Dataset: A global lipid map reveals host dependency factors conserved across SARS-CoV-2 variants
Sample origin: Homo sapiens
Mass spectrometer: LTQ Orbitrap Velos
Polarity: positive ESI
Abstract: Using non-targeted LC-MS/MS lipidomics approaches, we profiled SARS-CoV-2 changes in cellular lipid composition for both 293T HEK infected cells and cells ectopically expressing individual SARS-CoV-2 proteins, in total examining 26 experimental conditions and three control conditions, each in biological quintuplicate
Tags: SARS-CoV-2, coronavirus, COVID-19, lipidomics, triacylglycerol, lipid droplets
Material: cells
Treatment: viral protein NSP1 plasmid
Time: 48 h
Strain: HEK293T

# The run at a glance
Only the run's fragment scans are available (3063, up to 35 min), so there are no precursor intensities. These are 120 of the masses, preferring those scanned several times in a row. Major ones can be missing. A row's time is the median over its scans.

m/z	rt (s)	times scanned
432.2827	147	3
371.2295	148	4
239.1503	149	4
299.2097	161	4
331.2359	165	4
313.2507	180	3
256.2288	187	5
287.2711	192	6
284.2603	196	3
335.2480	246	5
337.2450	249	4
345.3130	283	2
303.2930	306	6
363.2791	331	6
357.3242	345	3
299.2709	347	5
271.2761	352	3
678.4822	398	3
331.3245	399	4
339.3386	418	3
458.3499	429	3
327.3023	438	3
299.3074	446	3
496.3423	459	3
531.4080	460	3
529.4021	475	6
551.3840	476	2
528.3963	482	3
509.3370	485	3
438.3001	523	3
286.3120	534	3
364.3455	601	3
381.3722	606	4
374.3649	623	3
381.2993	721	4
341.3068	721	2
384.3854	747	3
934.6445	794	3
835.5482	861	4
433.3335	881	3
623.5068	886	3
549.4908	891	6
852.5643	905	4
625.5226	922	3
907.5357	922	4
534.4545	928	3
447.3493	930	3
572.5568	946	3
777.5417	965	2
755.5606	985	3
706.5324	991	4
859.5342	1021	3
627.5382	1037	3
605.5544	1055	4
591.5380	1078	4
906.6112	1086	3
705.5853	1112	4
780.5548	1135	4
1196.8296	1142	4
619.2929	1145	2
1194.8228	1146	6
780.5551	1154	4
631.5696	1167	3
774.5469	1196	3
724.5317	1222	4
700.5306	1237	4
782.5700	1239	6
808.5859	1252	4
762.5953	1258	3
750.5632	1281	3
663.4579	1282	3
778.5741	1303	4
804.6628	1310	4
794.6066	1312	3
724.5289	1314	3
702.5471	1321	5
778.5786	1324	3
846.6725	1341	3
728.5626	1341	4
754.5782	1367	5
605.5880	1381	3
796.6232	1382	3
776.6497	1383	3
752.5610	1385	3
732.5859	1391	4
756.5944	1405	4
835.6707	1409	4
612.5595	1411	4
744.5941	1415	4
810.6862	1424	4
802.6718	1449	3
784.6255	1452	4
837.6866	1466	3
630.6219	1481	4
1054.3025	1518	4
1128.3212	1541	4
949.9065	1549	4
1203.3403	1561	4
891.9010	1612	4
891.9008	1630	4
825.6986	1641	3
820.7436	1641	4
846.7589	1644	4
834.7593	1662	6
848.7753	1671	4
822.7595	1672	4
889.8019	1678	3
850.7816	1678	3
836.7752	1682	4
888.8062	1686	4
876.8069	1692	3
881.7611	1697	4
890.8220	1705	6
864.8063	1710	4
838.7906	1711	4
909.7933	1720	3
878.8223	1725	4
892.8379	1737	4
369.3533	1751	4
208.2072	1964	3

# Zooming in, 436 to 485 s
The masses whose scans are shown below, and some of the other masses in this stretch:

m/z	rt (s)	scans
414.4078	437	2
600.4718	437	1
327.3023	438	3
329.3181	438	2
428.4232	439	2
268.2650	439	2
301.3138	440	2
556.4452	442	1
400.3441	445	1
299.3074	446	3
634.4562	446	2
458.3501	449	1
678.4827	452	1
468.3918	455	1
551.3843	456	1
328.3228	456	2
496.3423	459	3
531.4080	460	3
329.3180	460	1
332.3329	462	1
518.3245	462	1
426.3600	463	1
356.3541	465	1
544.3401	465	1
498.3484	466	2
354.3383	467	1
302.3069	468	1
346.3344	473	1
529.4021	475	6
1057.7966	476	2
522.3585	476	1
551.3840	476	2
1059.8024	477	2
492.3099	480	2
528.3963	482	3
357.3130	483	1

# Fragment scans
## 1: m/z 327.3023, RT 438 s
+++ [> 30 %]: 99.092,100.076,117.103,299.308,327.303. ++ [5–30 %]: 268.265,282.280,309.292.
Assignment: Ion C19H39N2O2+, likely [M+H]+ of C19H38N2O2; structure open.
Chance of each structure for C19H38N2O2 [M+H]+:
CCCCCCCCCCCCCC(=O)NCCCCNC=O (in silico) 0.07
CCCCCCCCCCCCCC(=O)NCCCNC(C)=O (in silico) 0.03
CCCCCCCCCCCCCC(=O)NCCCN(C)C=O (in silico) 0.03
none of these 0.87
Peak assignments:
99.092: C5H11N2+
100.076: C5H10NO+
117.103: C5H13N2O+
268.265: C17H34NO+ (loss of C2H5NO)
282.280: C18H36NO+ (loss of CH3NO)
299.308: C18H39N2O+ (loss of CO)
309.292: C19H37N2O+ (loss of H2O)
327.303: C19H39N2O2+ precursor

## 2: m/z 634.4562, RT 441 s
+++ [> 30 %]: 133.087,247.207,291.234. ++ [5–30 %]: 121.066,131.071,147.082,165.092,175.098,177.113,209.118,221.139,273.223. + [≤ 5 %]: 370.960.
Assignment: [M+NH4]+ of C33H60O10: Nonoxynol-9, CCCCCCCCCc1ccc(OCCOCCOCCOCCOCCOCCOCCOCCOCCO)cc1, or an isomer much like it. Likely class: Phenol ethers.
Chance of each structure for C33H60O10 [M+NH4]+:
Nonoxynol-9, CCCCCCCCCc1ccc(OCCOCCOCCOCCOCCOCCOCCOCCOCCO)cc1 0.38
CCC(C)CC(C)(CC)c1ccc(OCCOCCOCCOCCOCCOCCOCCOCCOCCO)cc1 0.06
CCC(C)CCC(CC)c1ccc(OCCOCCOCCOCCOCCOCCOCCOCCOCCO)cc1 0.05
CCCCCCC(C)(C)c1ccc(OCCOCCOCCOCCOCCOCCOCCOCCOCCO)cc1 0.04
none of these 0.47
Peak assignments:
121.066: C8H9O+
131.071: C6H11O3+
133.087: C6H13O3+
147.082: C10H11O+
165.092: C10H13O2+
175.098: C8H15O4+
177.113: C8H17O4+
209.118: C12H17O3+
221.139: C10H21O5+
247.207: C17H27O+
273.223: C19H29O+
291.234: C19H31O2+

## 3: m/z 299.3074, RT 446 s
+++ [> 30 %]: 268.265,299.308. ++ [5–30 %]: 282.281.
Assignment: Ion C18H39N2O+, likely [M+H]+ of C18H38N2O; structure open.
Chance of each structure for C18H38N2O [M+H]+:
N-[3-(methylamino)propyl]tetradecanamide, CCCCCCCCCCCCCC(=O)NCCCNC 0.44
none of these 0.56
Peak assignments:
268.265: C17H34NO+ (loss of CH5N)
282.281: C18H36NO+ (loss of NH3)
299.308: C18H39N2O+ precursor

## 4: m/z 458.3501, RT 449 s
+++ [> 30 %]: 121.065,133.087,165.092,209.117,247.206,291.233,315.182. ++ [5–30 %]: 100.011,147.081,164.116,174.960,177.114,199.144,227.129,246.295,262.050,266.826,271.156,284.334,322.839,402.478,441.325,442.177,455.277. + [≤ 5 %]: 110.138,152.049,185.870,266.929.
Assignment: Ion C25H48NO6+, likely [M+NH4]+ of C25H44O6; structure open. Likely class: Benzene and substituted derivatives.
Chance of each structure for C25H44O6 [M+NH4]+:
CCCCCCC(C)(C)c1ccc(OCCOCCOCCOCCOCCO)cc1 0.43
CCCCCCCCCc1ccc(OCCOCCOCCOCCOCCO)cc1 0.11
CCCCCC(C)(CC)c1ccc(OCCOCCOCCOCCOCCO)cc1 0.04
CCC(C)CCC(CC)c1ccc(OCCOCCOCCOCCOCCO)cc1 0.04
none of these 0.38
Peak assignments:
121.065: C8H9O+
147.081: C10H11O+
165.092: C10H13O2+
209.117: C12H17O3+
227.129: C12H19O4+
247.206: C17H27O+
271.156: C14H23O5+
315.182: C16H27O6+
441.325: C25H45O6+ (loss of NH3)

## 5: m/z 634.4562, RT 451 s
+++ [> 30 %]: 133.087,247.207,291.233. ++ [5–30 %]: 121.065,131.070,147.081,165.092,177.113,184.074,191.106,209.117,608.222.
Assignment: [M+NH4]+ of C33H60O10: Nonoxynol-9, CCCCCCCCCc1ccc(OCCOCCOCCOCCOCCOCCOCCOCCOCCO)cc1, or an isomer much like it. Likely class: Phenol ethers.
Chance of each structure for C33H60O10 [M+NH4]+:
Nonoxynol-9, CCCCCCCCCc1ccc(OCCOCCOCCOCCOCCOCCOCCOCCOCCO)cc1 0.37
CCC(C)CC(C)(CC)c1ccc(OCCOCCOCCOCCOCCOCCOCCOCCOCCO)cc1 0.06
CCC(C)CCC(CC)c1ccc(OCCOCCOCCOCCOCCOCCOCCOCCOCCO)cc1 0.05
CCCCCCC(C)(C)c1ccc(OCCOCCOCCOCCOCCOCCOCCOCCOCCO)cc1 0.04
none of these 0.48
Peak assignments:
121.065: C8H9O+
131.070: C6H11O3+
133.087: C6H13O3+
147.081: C10H11O+
165.092: C10H13O2+
177.113: C8H17O4+
247.207: C17H27O+
291.233: C19H31O2+

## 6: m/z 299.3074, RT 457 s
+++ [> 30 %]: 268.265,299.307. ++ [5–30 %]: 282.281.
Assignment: Ion C18H39N2O+, likely [M+H]+ of C18H38N2O; structure open.
Chance of each structure for C18H38N2O [M+H]+:
N-[3-(methylamino)propyl]tetradecanamide, CCCCCCCCCCCCCC(=O)NCCCNC 0.44
none of these 0.56
Peak assignments:
268.265: C17H34NO+ (loss of CH5N)
282.281: C18H36NO+ (loss of NH3)
299.307: C18H39N2O+ precursor

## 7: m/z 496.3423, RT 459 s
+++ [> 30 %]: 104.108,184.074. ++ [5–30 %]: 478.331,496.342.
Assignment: [M+H]+ of LPC 16:0, C24H50NO7P (rule-based lipid annotation). Branching and the place of the chain on the backbone are not determined.
Peak assignments:
104.108: C5H14NO+
184.074: C5H15NO4P+
478.331: C24H49NO6P+ (loss of H2O)
496.342: C24H51NO7P+ precursor

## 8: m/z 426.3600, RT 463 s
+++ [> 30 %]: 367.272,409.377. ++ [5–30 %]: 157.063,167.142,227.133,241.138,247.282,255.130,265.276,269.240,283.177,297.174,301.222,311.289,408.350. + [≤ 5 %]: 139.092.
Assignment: Ion formula probably C25H48NO4+.

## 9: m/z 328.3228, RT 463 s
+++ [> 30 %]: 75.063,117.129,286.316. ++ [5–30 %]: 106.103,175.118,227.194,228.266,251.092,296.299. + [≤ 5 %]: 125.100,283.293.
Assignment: Composition C20H42NO2+; not identified further.
Peak assignments:
117.129: C7H17O+

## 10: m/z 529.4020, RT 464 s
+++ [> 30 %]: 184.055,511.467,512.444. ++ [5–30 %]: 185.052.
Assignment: Composition C32H53N2O4+; not identified further. A better scan would help confirm this. Much of the strong signal is not assigned to this ion.

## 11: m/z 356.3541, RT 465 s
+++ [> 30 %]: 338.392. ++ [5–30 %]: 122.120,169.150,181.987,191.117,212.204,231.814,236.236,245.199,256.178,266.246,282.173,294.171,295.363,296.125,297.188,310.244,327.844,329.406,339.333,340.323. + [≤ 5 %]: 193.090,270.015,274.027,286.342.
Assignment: Ion formula probably C22H46NO2+. Much of the strong signal is not assigned to this ion.

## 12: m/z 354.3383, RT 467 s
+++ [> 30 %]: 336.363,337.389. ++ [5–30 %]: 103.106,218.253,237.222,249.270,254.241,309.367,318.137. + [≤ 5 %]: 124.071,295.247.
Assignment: Ion formula probably C22H44NO2+. A better scan would help confirm this. Much of the strong signal is not assigned to this ion.

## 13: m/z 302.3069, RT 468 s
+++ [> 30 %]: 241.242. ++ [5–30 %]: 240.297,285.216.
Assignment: Ion formula probably C18H40NO2+. A better scan would help confirm this. Much of the strong signal is not assigned to this ion.

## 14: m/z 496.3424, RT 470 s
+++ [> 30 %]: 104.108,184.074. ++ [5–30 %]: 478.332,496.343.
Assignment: Lipid: LPC 16:0 (C24H50NO7P, [M+H]+).
Peak assignments:
104.108: C5H14NO+
184.074: C5H15NO4P+
478.332: C24H49NO6P+ (loss of H2O)
496.343: C24H51NO7P+ precursor

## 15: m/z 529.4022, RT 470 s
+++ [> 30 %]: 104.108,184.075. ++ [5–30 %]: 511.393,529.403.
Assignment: Level 4: C32H53N2O4+.
Peak assignments:
104.108: C5H14NO+
511.393: C32H51N2O3+ (loss of H2O)
529.403: C32H53N2O4+ precursor

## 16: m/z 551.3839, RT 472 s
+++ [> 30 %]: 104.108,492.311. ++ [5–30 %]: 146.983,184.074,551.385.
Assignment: Ion formula probably C32H52N2NaO4+. This ion alone may not settle the call.
Peak assignments:
104.108: C5H14NO+
492.311: C29H43NNaO4+ (loss of C3H9N)
551.385: C32H52N2NaO4+ precursor

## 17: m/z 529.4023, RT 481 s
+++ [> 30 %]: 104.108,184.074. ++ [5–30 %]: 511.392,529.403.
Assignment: Precursor ion composition C32H53N2O4+; no structure assigned.
Peak assignments:
104.108: C5H14NO+
511.392: C32H51N2O3+ (loss of H2O)
529.403: C32H53N2O4+ precursor

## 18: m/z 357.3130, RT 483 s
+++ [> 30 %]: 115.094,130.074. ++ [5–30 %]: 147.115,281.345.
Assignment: Ion formula probably C20H41N2O3+. Much of the strong signal is not assigned to this ion.

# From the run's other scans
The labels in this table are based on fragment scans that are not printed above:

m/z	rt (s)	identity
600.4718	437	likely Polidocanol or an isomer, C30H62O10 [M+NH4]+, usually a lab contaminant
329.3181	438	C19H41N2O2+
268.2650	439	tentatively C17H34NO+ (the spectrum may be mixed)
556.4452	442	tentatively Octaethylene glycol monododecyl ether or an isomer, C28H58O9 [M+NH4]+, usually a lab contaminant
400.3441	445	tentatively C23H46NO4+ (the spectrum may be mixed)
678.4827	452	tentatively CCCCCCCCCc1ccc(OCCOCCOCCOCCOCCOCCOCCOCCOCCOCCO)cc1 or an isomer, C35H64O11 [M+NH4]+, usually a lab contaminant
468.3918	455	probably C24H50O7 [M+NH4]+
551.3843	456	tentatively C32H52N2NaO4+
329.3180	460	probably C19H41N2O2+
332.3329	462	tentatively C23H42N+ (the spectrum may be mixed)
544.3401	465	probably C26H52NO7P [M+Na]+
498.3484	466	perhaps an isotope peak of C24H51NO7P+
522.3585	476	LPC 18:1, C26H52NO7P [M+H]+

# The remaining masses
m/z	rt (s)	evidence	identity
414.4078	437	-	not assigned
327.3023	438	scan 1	probably C19H38N2O2 [M+H]+
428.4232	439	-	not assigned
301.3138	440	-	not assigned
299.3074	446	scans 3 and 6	probably C18H38N2O [M+H]+
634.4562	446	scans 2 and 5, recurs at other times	Nonoxynol-9 or an isomer, C33H60O10 [M+NH4]+, usually a lab contaminant (perhaps background, or a peak's tail)
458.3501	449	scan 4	probably C25H44O6 [M+NH4]+
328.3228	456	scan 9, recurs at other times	C20H42NO2+ (perhaps background, or a peak's tail)
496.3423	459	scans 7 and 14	LPC 16:0, C24H50NO7P [M+H]+
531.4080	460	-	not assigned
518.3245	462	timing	probably [M+Na]+ of the molecule that gives 496.3423 (LPC 16:0)
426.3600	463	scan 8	tentatively C25H48NO4+
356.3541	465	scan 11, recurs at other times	tentatively C22H46NO2+ (the spectrum may be mixed) (perhaps background, or a peak's tail)
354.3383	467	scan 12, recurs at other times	tentatively C22H44NO2+ (the spectrum may be mixed) (perhaps background, or a peak's tail)
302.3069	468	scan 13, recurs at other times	tentatively C18H40NO2+ (the spectrum may be mixed) (perhaps background, or a peak's tail)
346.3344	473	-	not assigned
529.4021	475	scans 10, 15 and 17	probably C32H53N2O4+ (the spectrum may be mixed)
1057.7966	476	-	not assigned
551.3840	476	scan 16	tentatively C32H52N2NaO4+
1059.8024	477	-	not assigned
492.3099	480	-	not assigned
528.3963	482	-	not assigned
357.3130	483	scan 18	tentatively C20H41N2O3+ (the spectrum may be mixed)

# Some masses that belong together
- At 459 s, 2 masses probably come from one molecule, LPC 16:0 (C24H50NO7P): 496.3423 [M+H]+ and 518.3245 [M+Na]+.